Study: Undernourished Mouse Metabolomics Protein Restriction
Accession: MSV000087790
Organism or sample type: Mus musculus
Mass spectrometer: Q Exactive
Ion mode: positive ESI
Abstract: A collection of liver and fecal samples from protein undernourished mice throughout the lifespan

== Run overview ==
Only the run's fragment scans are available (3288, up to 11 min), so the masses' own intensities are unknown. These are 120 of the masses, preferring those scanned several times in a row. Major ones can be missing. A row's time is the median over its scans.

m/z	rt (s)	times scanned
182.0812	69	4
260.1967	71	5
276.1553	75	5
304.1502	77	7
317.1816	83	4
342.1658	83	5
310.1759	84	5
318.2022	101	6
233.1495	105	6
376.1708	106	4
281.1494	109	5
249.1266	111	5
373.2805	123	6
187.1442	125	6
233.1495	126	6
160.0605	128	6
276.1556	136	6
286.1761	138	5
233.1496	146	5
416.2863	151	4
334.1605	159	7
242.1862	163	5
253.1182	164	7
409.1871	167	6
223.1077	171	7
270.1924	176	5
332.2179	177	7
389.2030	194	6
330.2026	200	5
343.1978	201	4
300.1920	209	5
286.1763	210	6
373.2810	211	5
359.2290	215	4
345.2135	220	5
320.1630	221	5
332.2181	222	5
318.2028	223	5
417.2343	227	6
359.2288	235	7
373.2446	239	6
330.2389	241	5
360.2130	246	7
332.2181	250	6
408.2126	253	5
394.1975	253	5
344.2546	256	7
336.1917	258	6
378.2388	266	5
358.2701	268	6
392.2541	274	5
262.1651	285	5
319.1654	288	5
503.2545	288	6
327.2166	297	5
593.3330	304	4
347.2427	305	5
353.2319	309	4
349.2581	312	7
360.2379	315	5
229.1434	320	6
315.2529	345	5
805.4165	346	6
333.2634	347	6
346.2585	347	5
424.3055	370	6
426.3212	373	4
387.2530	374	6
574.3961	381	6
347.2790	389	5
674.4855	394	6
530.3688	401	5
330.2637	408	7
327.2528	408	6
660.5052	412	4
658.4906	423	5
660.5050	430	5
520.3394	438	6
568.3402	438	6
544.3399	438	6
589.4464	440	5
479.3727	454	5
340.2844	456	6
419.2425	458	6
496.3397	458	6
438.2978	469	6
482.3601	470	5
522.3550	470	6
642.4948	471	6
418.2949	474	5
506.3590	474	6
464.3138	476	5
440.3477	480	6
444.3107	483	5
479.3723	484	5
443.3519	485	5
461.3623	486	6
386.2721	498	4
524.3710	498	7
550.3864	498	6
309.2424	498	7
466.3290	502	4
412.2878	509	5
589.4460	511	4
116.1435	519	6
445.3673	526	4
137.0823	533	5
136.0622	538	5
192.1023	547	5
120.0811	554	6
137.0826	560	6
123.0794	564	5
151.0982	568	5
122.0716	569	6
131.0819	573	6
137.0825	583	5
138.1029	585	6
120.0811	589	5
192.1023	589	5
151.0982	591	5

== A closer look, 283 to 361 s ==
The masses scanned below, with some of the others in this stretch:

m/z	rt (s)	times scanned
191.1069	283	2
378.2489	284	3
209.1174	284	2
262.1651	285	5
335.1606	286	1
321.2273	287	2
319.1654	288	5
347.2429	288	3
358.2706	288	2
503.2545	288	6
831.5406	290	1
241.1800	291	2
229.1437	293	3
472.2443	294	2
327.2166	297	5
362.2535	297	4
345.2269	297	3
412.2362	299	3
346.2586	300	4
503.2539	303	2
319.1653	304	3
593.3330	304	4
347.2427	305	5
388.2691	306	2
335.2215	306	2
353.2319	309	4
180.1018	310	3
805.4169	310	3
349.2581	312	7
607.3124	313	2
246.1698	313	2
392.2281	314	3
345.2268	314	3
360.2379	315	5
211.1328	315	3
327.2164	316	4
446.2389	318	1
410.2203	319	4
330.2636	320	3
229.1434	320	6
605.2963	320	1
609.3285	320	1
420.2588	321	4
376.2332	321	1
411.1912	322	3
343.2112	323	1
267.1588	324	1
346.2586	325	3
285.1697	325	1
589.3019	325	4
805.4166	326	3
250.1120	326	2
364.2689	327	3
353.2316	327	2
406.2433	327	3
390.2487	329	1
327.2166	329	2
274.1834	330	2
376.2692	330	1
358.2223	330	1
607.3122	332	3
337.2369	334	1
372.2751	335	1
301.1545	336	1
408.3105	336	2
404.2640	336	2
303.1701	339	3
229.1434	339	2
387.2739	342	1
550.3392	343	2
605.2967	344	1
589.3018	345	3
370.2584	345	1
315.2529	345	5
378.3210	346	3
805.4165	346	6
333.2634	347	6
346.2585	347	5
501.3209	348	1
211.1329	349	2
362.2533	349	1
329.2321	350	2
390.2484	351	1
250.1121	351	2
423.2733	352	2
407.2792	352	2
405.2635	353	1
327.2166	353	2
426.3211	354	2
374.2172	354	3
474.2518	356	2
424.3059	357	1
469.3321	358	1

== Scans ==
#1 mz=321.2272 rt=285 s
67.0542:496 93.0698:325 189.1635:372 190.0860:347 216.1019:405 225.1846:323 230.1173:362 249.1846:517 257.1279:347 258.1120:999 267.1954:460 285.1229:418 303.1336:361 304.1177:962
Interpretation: C16H33O6+; most likely C16H32O6 as [M+H]+. No structure assigned.
Fragment ions:
67.0542 C5H7+
93.0698 C7H9+
189.1635 C14H21+
225.1846 C14H25O2+
249.1846 C16H25O2+
267.1954 C16H27O3+ (loss of 3 H2O)

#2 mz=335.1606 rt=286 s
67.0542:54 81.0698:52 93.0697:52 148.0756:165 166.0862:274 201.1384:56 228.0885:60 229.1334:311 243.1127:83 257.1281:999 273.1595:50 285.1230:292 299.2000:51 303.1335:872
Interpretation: C17H23N2O5+; most likely C17H22N2O5 as [M+H]+. No structure assigned. This scan alone may not settle the call.
Fragment ions:
67.0542 C5H7+
81.0698 C6H9+
93.0697 C7H9+
148.0756 C9H10NO+
166.0862 C9H12NO2+
201.1384 C13H17N2+
229.1334 C14H17N2O+
243.1127 C14H15N2O2+ (loss of C3H8O3)
257.1281 C15H17N2O2+ (loss of C2H6O3)
273.1595 C16H21N2O2+ (loss of CH2O3)
285.1230 C16H17N2O3+
303.1335 C16H19N2O4+ (loss of CH4O)

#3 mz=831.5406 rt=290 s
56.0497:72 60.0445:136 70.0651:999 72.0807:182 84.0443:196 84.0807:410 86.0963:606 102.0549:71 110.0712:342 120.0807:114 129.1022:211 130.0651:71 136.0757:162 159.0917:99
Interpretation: Small ions: 159.0917 C10H11N2+, 136.0757 C8H10NO+, 130.0651 C9H8N+, 129.1022 C6H13N2O+, 120.0807 C8H10N+, 110.0712 C5H8N3+, 102.0549 C4H8NO2+, 86.0963 C5H12N+, 84.0807 C5H10N+, 84.0443 C4H6NO+, 72.0807 C4H10N+, 70.0651 C4H8N+, 60.0445 C2H6NO+, 56.0497 C3H6N+.

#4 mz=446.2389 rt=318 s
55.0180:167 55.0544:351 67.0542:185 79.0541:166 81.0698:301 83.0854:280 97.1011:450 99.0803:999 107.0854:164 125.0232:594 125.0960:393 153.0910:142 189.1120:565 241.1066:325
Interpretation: Small ions: 153.0910 C9H13O2+, 125.0960 C8H13O+, 125.0232 C6H5O3+, 107.0854 C8H11+, 99.0803 C6H11O+, 97.1011 C7H13+, 83.0854 C6H11+, 81.0698 C6H9+, 79.0541 C6H7+, 67.0542 C5H7+, 55.0544 C4H7+, 55.0180 C3H3O+.

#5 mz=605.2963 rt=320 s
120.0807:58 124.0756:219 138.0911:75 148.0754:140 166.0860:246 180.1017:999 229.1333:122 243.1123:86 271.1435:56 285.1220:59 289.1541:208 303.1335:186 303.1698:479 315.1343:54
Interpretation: C33H41N4O7+; most likely C33H40N4O7 as [M+H]+. No structure assigned.
Fragment ions:
120.0807 C8H10N+
124.0756 C7H10NO+
138.0911 C8H12NO+
148.0754 C9H10NO+
166.0860 C9H12NO2+
180.1017 C10H14NO2+
229.1333 C14H17N2O+
243.1123 C14H15N2O2+
271.1435 C16H19N2O2+
289.1541 C16H21N2O3+
303.1335 C16H19N2O4+
303.1698 C17H23N2O3+
315.1343 C17H19N2O4+

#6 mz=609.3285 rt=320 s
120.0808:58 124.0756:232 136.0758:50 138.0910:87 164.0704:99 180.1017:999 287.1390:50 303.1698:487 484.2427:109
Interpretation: C33H45N4O7+; most likely C33H44N4O7 as [M+H]+. No structure assigned.
Fragment ions:
120.0808 C8H10N+
124.0756 C7H10NO+
136.0758 C8H10NO+
138.0910 C8H12NO+
164.0704 C9H10NO2+
180.1017 C10H14NO2+
287.1390 C16H19N2O3+
303.1698 C17H23N2O3+
484.2427 C26H34N3O6+

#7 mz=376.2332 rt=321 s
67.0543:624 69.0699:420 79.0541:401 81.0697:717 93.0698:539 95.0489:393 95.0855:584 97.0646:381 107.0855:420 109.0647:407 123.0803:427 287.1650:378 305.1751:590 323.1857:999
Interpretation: C18H34NO7+; most likely C18H30O7 as [M+NH4]+. No structure assigned.
Fragment ions:
67.0543 C5H7+
69.0699 C5H9+
79.0541 C6H7+
81.0697 C6H9+
93.0698 C7H9+
95.0489 C6H7O+
95.0855 C7H11+
97.0646 C6H9O+
107.0855 C8H11+
109.0647 C7H9O+
123.0803 C8H11O+
305.1751 C18H25O4+
323.1857 C18H27O5+ (loss of 2 H2O + NH3)

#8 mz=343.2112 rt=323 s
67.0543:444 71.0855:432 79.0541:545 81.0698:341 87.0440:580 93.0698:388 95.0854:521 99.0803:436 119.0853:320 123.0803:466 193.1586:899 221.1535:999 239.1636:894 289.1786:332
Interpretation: Composition C18H31O6+; not identified further.
Fragment ions:
67.0543 C5H7+
71.0855 C5H11+
79.0541 C6H7+
81.0698 C6H9+
87.0440 C4H7O2+
93.0698 C7H9+
95.0854 C7H11+
99.0803 C6H11O+
119.0853 C9H11+
123.0803 C8H11O+
193.1586 C13H21O+
221.1535 C14H21O2+
239.1636 C14H23O3+
289.1786 C18H25O3+ (loss of 3 H2O)

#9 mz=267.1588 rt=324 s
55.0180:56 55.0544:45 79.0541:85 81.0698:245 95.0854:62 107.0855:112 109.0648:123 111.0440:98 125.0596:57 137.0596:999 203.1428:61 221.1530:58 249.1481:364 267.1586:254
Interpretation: Composition C15H23O4+; not identified further.
Fragment ions:
55.0180 C3H3O+
55.0544 C4H7+
79.0541 C6H7+
81.0698 C6H9+
95.0854 C7H11+
107.0855 C8H11+
109.0648 C7H9O+
111.0440 C6H7O2+
125.0596 C7H9O2+
137.0596 C8H9O2+
203.1428 C14H19O+ (loss of CH2O2 + H2O)
221.1530 C14H21O2+ (loss of CH2O2)
249.1481 C15H21O3+ (loss of H2O)
267.1586 C15H23O4+ (precursor)

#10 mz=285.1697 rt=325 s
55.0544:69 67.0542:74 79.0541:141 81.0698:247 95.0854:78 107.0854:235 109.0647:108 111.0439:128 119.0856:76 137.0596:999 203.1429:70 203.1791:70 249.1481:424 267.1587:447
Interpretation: Composition C15H25O5+; not identified further.
Fragment ions:
55.0544 C4H7+
67.0542 C5H7+
79.0541 C6H7+
81.0698 C6H9+
95.0854 C7H11+
107.0854 C8H11+
109.0647 C7H9O+
111.0439 C6H7O2+
119.0856 C9H11+
137.0596 C8H9O2+
203.1429 C14H19O+
249.1481 C15H21O3+ (loss of 2 H2O)
267.1587 C15H23O4+ (loss of H2O)

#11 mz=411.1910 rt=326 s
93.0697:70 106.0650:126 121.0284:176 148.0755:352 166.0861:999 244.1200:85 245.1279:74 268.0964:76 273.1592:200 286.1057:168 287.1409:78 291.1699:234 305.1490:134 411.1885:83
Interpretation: C23H27N2O5+; most likely C23H26N2O5 as [M+H]+. No structure assigned. Likely class: Benzene and substituted derivatives.
Fragment ions:
93.0697 C7H9+
106.0650 C7H8N+
121.0284 C7H5O2+
148.0755 C9H10NO+
166.0861 C9H12NO2+
245.1279 C14H17N2O2+
268.0964 C16H14NO3+
273.1592 C16H21N2O2+
291.1699 C16H23N2O3+
305.1490 C16H21N2O4+
411.1885 C23H27N2O5+ (precursor)

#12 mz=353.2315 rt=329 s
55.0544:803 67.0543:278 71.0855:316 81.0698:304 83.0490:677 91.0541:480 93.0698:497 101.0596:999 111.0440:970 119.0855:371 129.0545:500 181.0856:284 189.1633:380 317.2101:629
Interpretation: Composition C20H33O5+; not identified further.
Fragment ions:
55.0544 C4H7+
67.0543 C5H7+
71.0855 C5H11+
81.0698 C6H9+
83.0490 C5H7O+
91.0541 C7H7+
93.0698 C7H9+
101.0596 C5H9O2+
111.0440 C6H7O2+
119.0855 C9H11+
129.0545 C6H9O3+
181.0856 C10H13O3+
189.1633 C14H21+
317.2101 C20H29O3+ (loss of 2 H2O)

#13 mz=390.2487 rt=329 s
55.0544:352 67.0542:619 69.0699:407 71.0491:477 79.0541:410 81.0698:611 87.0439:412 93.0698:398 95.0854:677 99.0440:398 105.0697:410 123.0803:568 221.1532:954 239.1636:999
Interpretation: C19H36NO7+; most likely C19H32O7 as [M+NH4]+. No structure assigned.
Fragment ions:
55.0544 C4H7+
67.0542 C5H7+
69.0699 C5H9+
71.0491 C4H7O+
79.0541 C6H7+
81.0698 C6H9+
87.0439 C4H7O2+
93.0698 C7H9+
95.0854 C7H11+
99.0440 C5H7O2+
105.0697 C8H9+
123.0803 C8H11O+
239.1636 C14H23O3+

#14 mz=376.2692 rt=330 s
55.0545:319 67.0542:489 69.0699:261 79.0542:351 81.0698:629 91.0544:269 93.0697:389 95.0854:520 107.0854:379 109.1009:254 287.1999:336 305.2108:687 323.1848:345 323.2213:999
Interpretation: C19H38NO6+; most likely C19H34O6 as [M+NH4]+. No structure assigned.
Fragment ions:
55.0545 C4H7+
67.0542 C5H7+
69.0699 C5H9+
79.0542 C6H7+
81.0698 C6H9+
91.0544 C7H7+
93.0697 C7H9+
95.0854 C7H11+
107.0854 C8H11+
109.1009 C8H13+
287.1999 C19H27O2+
305.2108 C19H29O3+
323.2213 C19H31O4+ (loss of 2 H2O + NH3)

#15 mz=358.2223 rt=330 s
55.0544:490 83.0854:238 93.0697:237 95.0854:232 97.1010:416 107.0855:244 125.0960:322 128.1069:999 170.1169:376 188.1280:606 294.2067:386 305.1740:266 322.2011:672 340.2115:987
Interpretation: Composition C18H32NO6+; not identified further. Likely class: Fatty Acyls.
Fragment ions:
55.0544 C4H7+
83.0854 C6H11+
93.0697 C7H9+
95.0854 C7H11+
97.1010 C7H13+
107.0855 C8H11+
125.0960 C8H13O+
128.1069 C7H14NO+
170.1169 C9H16NO2+
188.1280 C9H18NO3+
294.2067 C17H28NO3+ (loss of CH2O2 + H2O)
305.1740 C18H25O4+ (loss of 2 H2O + NH3)
322.2011 C18H28NO4+ (loss of 2 H2O)
340.2115 C18H30NO5+ (loss of H2O)

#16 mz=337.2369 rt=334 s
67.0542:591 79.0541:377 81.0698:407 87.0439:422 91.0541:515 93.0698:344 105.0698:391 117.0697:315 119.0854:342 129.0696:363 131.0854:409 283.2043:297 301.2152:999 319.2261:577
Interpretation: Composition C20H33O4+; not identified further.
Fragment ions:
67.0542 C5H7+
79.0541 C6H7+
81.0698 C6H9+
87.0439 C4H7O2+
91.0541 C7H7+
93.0698 C7H9+
105.0698 C8H9+
117.0697 C9H9+
119.0854 C9H11+
129.0696 C10H9+
131.0854 C10H11+
301.2152 C20H29O2+ (loss of 2 H2O)
319.2261 C20H31O3+ (loss of H2O)

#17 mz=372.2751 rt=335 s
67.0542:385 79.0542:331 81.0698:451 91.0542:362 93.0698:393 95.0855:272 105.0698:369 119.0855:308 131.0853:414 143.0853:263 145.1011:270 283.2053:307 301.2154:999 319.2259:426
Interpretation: Putatively dinoprost (C20H34O5, [M+NH4]+): C1(CC=CCCCC(=O)O)C(O)CC(O)C1C=CC(O)CCCCC.
Fragment ions:
67.0542 C5H7+
79.0542 C6H7+
81.0698 C6H9+
91.0542 C7H7+
93.0698 C7H9+
95.0855 C7H11+
105.0698 C8H9+
119.0855 C9H11+
131.0853 C10H11+
143.0853 C11H11+
145.1011 C11H13+
283.2053 C20H27O+
301.2154 C20H29O2+
319.2259 C20H31O3+ (loss of 2 H2O + NH3)

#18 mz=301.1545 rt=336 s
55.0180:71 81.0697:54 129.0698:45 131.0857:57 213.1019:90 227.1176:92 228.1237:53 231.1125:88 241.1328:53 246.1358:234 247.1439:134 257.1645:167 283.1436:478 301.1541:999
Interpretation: Composition C17H21N2O3+; not identified further.
Fragment ions:
55.0180 C3H3O+
81.0697 C6H9+
129.0698 C10H9+
131.0857 C10H11+
213.1019 C13H13N2O+ (loss of C4H8O2)
227.1176 C14H15N2O+ (loss of C3H6O2)
231.1125 C13H15N2O2+ (loss of C4H6O)
241.1328 C15H17N2O+ (loss of C2H4O2)
246.1358 C14H18N2O2+•
247.1439 C14H19N2O2+ (loss of C3H2O)
257.1645 C16H21N2O+ (loss of CO2)
283.1436 C17H19N2O2+ (loss of H2O)
301.1541 C17H21N2O3+ (precursor)

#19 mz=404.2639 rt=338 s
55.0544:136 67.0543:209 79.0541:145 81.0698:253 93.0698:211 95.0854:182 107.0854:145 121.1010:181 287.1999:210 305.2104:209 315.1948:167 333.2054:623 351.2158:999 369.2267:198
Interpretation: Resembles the [M+NH4]+ spectrum of alprostadil (CCCCCC(O)C=CC1C(O)CC(=O)C1CCCCCCC(=O)O, m/z 372.2744); the precursor differs by +O2. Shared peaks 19, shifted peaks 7. Formula C20H34O7, [M+NH4]+. The scaffold is a hypothesis.
Fragment ions:
55.0544 C4H7+
67.0543 C5H7+
79.0541 C6H7+
81.0698 C6H9+
93.0698 C7H9+
95.0854 C7H11+
121.1010 C9H13+
287.1999 C19H27O2+
305.2104 C19H29O3+
315.1948 C20H27O3+
333.2054 C20H29O4+
351.2158 C20H31O5+ (loss of 2 H2O + NH3)
369.2267 C20H33O6+ (loss of H2O + NH3)

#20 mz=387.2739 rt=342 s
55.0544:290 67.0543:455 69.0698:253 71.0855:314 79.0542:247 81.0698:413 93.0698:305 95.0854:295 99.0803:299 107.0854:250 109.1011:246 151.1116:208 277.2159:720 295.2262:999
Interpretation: C21H39O6+; most likely C21H38O6 as [M+H]+. No structure assigned.
Fragment ions:
55.0544 C4H7+
67.0543 C5H7+
69.0698 C5H9+
71.0855 C5H11+
79.0542 C6H7+
81.0698 C6H9+
93.0698 C7H9+
95.0854 C7H11+
99.0803 C6H11O+
107.0854 C8H11+
109.1011 C8H13+
151.1116 C10H15O+
277.2159 C18H29O2+
295.2262 C18H31O3+ (loss of C3H8O3)

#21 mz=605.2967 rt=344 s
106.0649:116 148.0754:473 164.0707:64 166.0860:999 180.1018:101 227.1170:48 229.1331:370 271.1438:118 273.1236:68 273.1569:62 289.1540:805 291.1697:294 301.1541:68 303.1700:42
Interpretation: Best ion formula, uncertain: C33H41N4O7+. Likely class: Tetrapyrroles and derivatives.
Fragment ions:
106.0649 C7H8N+
148.0754 C9H10NO+
164.0707 C9H10NO2+
166.0860 C9H12NO2+
180.1018 C10H14NO2+
227.1170 C14H15N2O+
229.1331 C14H17N2O+
271.1438 C16H19N2O2+
273.1236 C15H17N2O3+
289.1540 C16H21N2O3+
291.1697 C16H23N2O3+
301.1541 C17H21N2O3+
303.1700 C17H23N2O3+

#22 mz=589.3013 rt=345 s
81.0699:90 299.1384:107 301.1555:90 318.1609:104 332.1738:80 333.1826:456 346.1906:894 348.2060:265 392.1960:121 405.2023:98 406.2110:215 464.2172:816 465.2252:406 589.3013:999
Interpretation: C33H41N4O6+; most likely C33H40N4O6 as [M+H]+. No structure assigned.
Fragment ions:
81.0699 C6H9+
299.1384 C17H19N2O3+
333.1826 C21H23N3O+•
346.1906 C22H24N3O+
348.2060 C22H26N3O+
392.1960 C23H26N3O3+
405.2023 C21H29N2O6+
406.2110 C24H28N3O3+
464.2172 C26H30N3O5+
589.3013 C33H41N4O6+ (precursor)
Candidates for C33H40N4O6 [M+H]+, with the chance of each:
CC=C1C(=CC2=NC(=Cc3[nH]c(CC4NC(=O)C(CC)=C4C)c(C)c3CCC(=O)O)C(CCC(=O)O)=C2C)NC(=O)C1C (in silico), p=10%
none of these, p=90%

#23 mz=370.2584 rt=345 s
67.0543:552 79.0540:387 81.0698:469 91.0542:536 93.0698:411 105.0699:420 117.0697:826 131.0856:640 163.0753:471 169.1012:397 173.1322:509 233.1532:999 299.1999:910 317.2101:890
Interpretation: Composition C20H36NO5+; not identified further.
Fragment ions:
67.0543 C5H7+
79.0540 C6H7+
81.0698 C6H9+
91.0542 C7H7+
93.0698 C7H9+
105.0699 C8H9+
117.0697 C9H9+
131.0856 C10H11+
163.0753 C10H11O2+
169.1012 C13H13+
173.1322 C13H17+
299.1999 C20H27O2+
317.2101 C20H29O3+ (loss of 2 H2O + NH3)

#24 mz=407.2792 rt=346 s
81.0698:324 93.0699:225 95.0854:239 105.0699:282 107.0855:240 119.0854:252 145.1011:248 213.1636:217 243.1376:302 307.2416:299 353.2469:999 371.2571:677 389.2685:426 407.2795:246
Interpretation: C24H39O5+; most likely C24H38O5 as [M+H]+. No structure assigned.
Fragment ions:
81.0698 C6H9+
93.0699 C7H9+
95.0854 C7H11+
105.0699 C8H9+
107.0855 C8H11+
119.0854 C9H11+
145.1011 C11H13+
213.1636 C16H21+
307.2416 C23H31+
353.2469 C24H33O2+ (loss of 3 H2O)
371.2571 C24H35O3+ (loss of 2 H2O)
389.2685 C24H37O4+ (loss of H2O)
407.2795 C24H39O5+ (precursor)
Candidates for C24H38O5 [M+H]+, with the chance of each:
CC(CCC(=O)O)C1CCC2C3C(=O)C(O)C4CC(O)CCC4(C)C3CCC12C, p=5%
3alpha,12beta-Dihydroxy-11-oxo-5beta-cholan-24-oic Acid, CC(CCC(=O)O)C1CCC2C3CCC4CC(O)CCC4(C)C3C(=O)C(O)C12C, p=4%
CC(CCC(=O)O)C1CCC2C3C(=O)CC4CC(O)CCC4(C)C3C(O)CC12C, p=3%
CC12CCC(O)CC1C(=O)CC1C2CCC2(C)C(C(CO)CCC(=O)O)CCC12 (in silico), p=3%
none of these, p=85%

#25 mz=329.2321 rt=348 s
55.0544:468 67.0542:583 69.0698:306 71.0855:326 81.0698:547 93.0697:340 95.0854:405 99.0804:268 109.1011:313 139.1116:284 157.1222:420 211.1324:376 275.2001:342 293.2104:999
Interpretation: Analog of FA 18:3;O; mass difference +34.0055, +H2O2. (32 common, 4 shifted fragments) Formula C18H32O5, [M+H]+. The link is tentative.
Fragment ions:
55.0544 C4H7+
67.0542 C5H7+
69.0698 C5H9+
71.0855 C5H11+
81.0698 C6H9+
93.0697 C7H9+
95.0854 C7H11+
99.0804 C6H11O+
109.1011 C8H13+
157.1222 C9H17O2+

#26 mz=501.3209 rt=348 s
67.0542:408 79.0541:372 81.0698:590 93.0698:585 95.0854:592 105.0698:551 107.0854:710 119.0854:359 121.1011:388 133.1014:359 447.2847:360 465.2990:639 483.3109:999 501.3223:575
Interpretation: Composition C30H45O6+; not identified further.
Fragment ions:
67.0542 C5H7+
79.0541 C6H7+
81.0698 C6H9+
93.0698 C7H9+
95.0854 C7H11+
105.0698 C8H9+
107.0854 C8H11+
119.0854 C9H11+
121.1011 C9H13+
133.1014 C10H13+
465.2990 C30H41O4+ (loss of 2 H2O)
483.3109 C30H43O5+ (loss of H2O)
501.3223 C30H45O6+ (precursor)

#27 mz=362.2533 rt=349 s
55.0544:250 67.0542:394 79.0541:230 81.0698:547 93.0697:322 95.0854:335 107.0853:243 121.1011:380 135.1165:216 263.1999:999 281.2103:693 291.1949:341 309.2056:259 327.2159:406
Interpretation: C18H36NO6+; most likely C18H32O6 as [M+NH4]+. No structure assigned.
Fragment ions:
55.0544 C4H7+
67.0542 C5H7+
79.0541 C6H7+
81.0698 C6H9+
93.0697 C7H9+
95.0854 C7H11+
107.0853 C8H11+
121.1011 C9H13+
135.1165 C10H15+
263.1999 C17H27O2+
281.2103 C17H29O3+
291.1949 C18H27O3+
309.2056 C18H29O4+ (loss of 2 H2O + NH3)
327.2159 C18H31O5+ (loss of H2O + NH3)
Candidates for C18H32O6 [M+NH4]+, with the chance of each:
9-hydroxy-10-oxooctadecanedioic acid, O=C(O)CCCCCCCC(=O)C(O)CCCCCCCC(=O)O, p=12%
delta14-9-PhytoF, CCC(O)C=CC(O)C1CC(O)C(CCCCCCCC(=O)O)O1, p=3%
delta10-13-PhytoF, CCC1OC(C(O)C=CC(O)CCCCCCCC(=O)O)CC1O, p=3%
none of these, p=82%

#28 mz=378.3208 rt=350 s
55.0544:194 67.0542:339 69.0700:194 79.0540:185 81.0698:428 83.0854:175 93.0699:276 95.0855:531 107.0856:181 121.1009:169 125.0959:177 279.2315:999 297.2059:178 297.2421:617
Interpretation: C20H44NO5+; most likely C20H40O5 as [M+NH4]+. No structure assigned.
Fragment ions:
55.0544 C4H7+
67.0542 C5H7+
69.0700 C5H9+
79.0540 C6H7+
81.0698 C6H9+
83.0854 C6H11+
93.0699 C7H9+
95.0855 C7H11+
107.0856 C8H11+
121.1009 C9H13+
125.0959 C8H13O+
279.2315 C18H31O2+
297.2421 C18H33O3+

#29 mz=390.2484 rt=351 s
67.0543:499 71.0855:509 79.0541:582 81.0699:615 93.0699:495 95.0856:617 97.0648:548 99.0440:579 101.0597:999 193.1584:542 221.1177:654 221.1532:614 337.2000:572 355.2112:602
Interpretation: C19H36NO7+; most likely C19H32O7 as [M+NH4]+. No structure assigned.
Fragment ions:
67.0543 C5H7+
71.0855 C5H11+
79.0541 C6H7+
81.0699 C6H9+
93.0699 C7H9+
95.0856 C7H11+
97.0648 C6H9O+
99.0440 C5H7O2+
101.0597 C5H9O2+
193.1584 C13H21O+
337.2000 C19H29O5+ (loss of 2 H2O + NH3)
355.2112 C19H31O6+ (loss of H2O + NH3)

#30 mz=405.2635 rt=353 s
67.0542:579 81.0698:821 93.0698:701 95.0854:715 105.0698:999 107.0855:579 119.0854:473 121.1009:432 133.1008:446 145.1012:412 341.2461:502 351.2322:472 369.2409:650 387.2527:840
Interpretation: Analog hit: cholic acid | CC(CCC(=O)O)C1CCC2C3C(O)CC4CC(O)CCC4(C)C3CC(O)C12C | [M+H-H2O]+ | delta +13.9793 | +O -H2. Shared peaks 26, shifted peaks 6. Ion formula C24H37O5+. The scaffold is a hypothesis.
Fragment ions:
67.0542 C5H7+
81.0698 C6H9+
93.0698 C7H9+
95.0854 C7H11+
105.0698 C8H9+
107.0855 C8H11+
119.0854 C9H11+
121.1009 C9H13+
133.1008 C10H13+
145.1012 C11H13+
351.2322 C24H31O2+ (loss of 3 H2O)
369.2409 C24H33O3+ (loss of 2 H2O)
387.2527 C24H35O4+ (loss of H2O)

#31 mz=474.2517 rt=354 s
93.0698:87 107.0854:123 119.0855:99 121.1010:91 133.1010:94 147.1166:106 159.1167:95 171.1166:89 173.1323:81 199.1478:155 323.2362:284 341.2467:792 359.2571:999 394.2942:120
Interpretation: Best ion formula, uncertain: C23H40NO7S+. Much of the strong signal is not assigned to this ion.

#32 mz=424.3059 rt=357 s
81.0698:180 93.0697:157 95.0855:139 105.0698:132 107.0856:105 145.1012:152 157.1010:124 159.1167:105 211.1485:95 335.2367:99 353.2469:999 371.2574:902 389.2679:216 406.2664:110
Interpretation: Elutes with scan 24, and together they fit one molecule, C24H38O5, as [M+H]+ there and [M+NH4]+ here. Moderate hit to 3-Dehydrocholic acid, C1(C(C)CCC(=O)O)CCC2C3C(O)CC4CC(=O)CCC4(C)C3CC(O)C12C; C24H38O5 as [M+NH4]+. The formula is firmer than the structure.
Fragment ions:
81.0698 C6H9+
93.0697 C7H9+
95.0855 C7H11+
105.0698 C8H9+
107.0856 C8H11+
145.1012 C11H13+
157.1010 C12H13+
159.1167 C12H15+
211.1485 C16H19+
335.2367 C24H31O+
353.2469 C24H33O2+
371.2574 C24H35O3+ (loss of 2 H2O + NH3)

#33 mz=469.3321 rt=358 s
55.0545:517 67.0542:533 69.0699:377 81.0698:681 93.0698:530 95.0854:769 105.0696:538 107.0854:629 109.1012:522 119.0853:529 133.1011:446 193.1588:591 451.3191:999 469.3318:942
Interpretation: Composition C30H45O4+; not identified further.
Fragment ions:
55.0545 C4H7+
67.0542 C5H7+
69.0699 C5H9+
81.0698 C6H9+
93.0698 C7H9+
95.0854 C7H11+
105.0696 C8H9+
107.0854 C8H11+
109.1012 C8H13+
119.0853 C9H11+
133.1011 C10H13+
193.1588 C13H21O+
451.3191 C30H43O3+ (loss of H2O)
469.3318 C30H45O4+ (precursor)

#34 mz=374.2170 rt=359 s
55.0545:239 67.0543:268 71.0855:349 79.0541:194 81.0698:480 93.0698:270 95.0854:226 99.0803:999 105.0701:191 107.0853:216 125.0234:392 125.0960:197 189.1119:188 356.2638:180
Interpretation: C18H32NO7+; most likely C18H28O7 as [M+NH4]+. No structure assigned.
Fragment ions:
55.0545 C4H7+
67.0543 C5H7+
71.0855 C5H11+
79.0541 C6H7+
81.0698 C6H9+
93.0698 C7H9+
95.0854 C7H11+
99.0803 C6H11O+
105.0701 C8H9+
107.0853 C8H11+
125.0234 C6H5O3+
125.0960 C8H13O+
189.1119 C9H17O4+
Candidates for C18H28O7 [M+NH4]+, with the chance of each:
OC1(O)C(C2COC3(CCCCC3)O2)OC2OC3(CCCCC3)OC21, p=23%
OC1(O)OC(C2COC3(CCCCC3)O2)C2OC3(CCCCC3)OC21, p=23%
none of these, p=54%

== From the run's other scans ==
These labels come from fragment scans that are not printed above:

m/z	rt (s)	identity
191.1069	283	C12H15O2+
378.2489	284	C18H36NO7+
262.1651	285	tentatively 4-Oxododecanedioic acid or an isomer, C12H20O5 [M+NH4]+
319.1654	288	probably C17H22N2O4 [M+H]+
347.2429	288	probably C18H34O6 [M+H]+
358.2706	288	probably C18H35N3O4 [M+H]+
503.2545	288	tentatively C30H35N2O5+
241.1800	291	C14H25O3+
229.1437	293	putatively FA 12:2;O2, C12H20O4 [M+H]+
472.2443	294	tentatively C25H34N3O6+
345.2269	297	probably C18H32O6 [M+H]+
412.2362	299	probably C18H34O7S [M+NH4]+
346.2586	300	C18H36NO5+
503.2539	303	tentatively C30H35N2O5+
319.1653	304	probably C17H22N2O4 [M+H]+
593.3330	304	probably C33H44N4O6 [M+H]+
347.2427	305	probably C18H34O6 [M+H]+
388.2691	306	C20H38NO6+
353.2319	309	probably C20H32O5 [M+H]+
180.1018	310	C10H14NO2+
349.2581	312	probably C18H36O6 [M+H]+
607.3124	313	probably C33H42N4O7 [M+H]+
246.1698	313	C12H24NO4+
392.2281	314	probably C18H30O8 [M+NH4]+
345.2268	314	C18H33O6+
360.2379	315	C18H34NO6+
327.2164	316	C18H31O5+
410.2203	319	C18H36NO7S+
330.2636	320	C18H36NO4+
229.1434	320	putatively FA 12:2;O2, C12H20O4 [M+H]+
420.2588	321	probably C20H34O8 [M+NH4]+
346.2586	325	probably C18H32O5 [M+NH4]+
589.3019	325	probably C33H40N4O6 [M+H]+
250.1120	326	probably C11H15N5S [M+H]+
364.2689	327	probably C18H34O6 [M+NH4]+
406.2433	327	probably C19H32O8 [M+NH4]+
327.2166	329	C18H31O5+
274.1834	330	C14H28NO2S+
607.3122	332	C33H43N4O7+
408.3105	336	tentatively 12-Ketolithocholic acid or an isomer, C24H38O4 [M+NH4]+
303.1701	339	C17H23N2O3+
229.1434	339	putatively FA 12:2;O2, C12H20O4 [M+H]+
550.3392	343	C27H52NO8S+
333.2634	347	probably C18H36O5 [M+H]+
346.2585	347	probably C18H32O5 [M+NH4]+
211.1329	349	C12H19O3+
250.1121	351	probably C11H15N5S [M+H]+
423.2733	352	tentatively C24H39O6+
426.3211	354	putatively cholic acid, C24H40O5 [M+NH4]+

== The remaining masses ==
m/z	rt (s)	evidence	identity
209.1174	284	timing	probably [M+H-2H2O]+ of the molecule that gives 262.1651 (tentatively 4-Oxododecanedioic acid or an isomer)
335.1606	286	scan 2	probably C17H22N2O5 [M+H]+
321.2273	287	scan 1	probably C16H32O6 [M+H]+
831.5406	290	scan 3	unknown
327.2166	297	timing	probably [M+H-H2O]+ of the molecule that gives 345.2269 (C18H32O6)
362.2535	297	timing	probably [M+NH4]+ of the molecule that gives 345.2269 (C18H32O6)
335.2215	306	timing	probably [M+H-H2O]+ of the molecule that gives 353.2319 (C20H32O5)
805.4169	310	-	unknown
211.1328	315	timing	probably [M+H-H2O]+ of the molecule that gives 229.1434 (putatively FA 12:2;O2)
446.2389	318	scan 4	unknown
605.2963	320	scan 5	probably C33H40N4O7 [M+H]+
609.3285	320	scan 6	probably C33H44N4O7 [M+H]+
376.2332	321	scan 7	probably C18H30O7 [M+NH4]+
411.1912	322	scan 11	probably C23H26N2O5 [M+H]+
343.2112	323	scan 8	C18H31O6+
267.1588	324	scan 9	C15H23O4+
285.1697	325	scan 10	C15H25O5+
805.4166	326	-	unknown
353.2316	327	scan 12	C20H33O5+
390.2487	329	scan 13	probably C19H32O7 [M+NH4]+
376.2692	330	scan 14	probably C19H34O6 [M+NH4]+
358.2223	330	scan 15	C18H32NO6+
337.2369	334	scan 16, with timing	probably [M+H-H2O]+ of the molecule that gives 372.2751 (putatively dinoprost)
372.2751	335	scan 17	putatively dinoprost, C20H34O5 [M+NH4]+
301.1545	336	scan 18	C17H21N2O3+
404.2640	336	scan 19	probably C20H34O7 [M+NH4]+
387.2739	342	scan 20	probably C21H38O6 [M+H]+
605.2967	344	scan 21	tentatively C33H41N4O7+
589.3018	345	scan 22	probably C33H40N4O6 [M+H]+
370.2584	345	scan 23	C20H36NO5+
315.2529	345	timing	probably [M+H-H2O]+ of the molecule that gives 333.2634 (C18H36O5)
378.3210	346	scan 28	probably C20H40O5 [M+NH4]+
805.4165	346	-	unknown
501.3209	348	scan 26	C30H45O6+
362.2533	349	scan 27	probably C18H32O6 [M+NH4]+
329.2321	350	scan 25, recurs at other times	probably C18H32O5 [M+H]+ (perhaps background, or a peak's tail)
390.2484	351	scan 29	probably C19H32O7 [M+NH4]+
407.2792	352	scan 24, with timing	probably [M+H]+ of the molecule that gives 424.3059 (tentatively 3-Dehydrocholic acid or an isomer)
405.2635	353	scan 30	C24H37O5+
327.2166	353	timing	probably [M+H-H2O]+ of the molecule that gives 362.2533 (C18H32O6)
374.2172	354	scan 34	probably C18H28O7 [M+NH4]+
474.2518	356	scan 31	tentatively C23H40NO7S+ (the spectrum may be mixed)
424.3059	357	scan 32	tentatively 3-Dehydrocholic acid or an isomer, C24H38O5 [M+NH4]+
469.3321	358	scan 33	C30H45O4+

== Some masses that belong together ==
- At 285 s, 2 masses probably come from one molecule, tentatively 4-Oxododecanedioic acid or an isomer (C12H20O5): 262.1651 [M+NH4]+ and 209.1174 [M+H-2H2O]+.
- At 297 s, 3 masses probably come from one molecule, C18H32O6: 345.2269 [M+H]+, 362.2535 [M+NH4]+ and 327.2166 [M+H-H2O]+.
- At 309 s, 2 masses probably come from one molecule, C20H32O5: 353.2319 [M+H]+ and 335.2215 [M+H-H2O]+.
- At 320 s, 2 masses probably come from one molecule, putatively FA 12:2;O2 (C12H20O4): 229.1434 [M+H]+ and 211.1328 [M+H-H2O]+.
- At 335 s, 2 masses probably come from one molecule, putatively dinoprost (C20H34O5): 372.2751 [M+NH4]+ and 337.2369 [M+H-H2O]+.
- At 347 s, 2 masses probably come from one molecule, C18H36O5: 333.2634 [M+H]+ and 315.2529 [M+H-H2O]+.
- At 349 s, 2 masses probably come from one molecule, C18H32O6: 362.2533 [M+NH4]+ and 327.2166 [M+H-H2O]+.
- At 357 s, 2 masses probably come from one molecule, tentatively 3-Dehydrocholic acid or an isomer (C24H38O5): 424.3059 [M+NH4]+ and 407.2792 [M+H]+.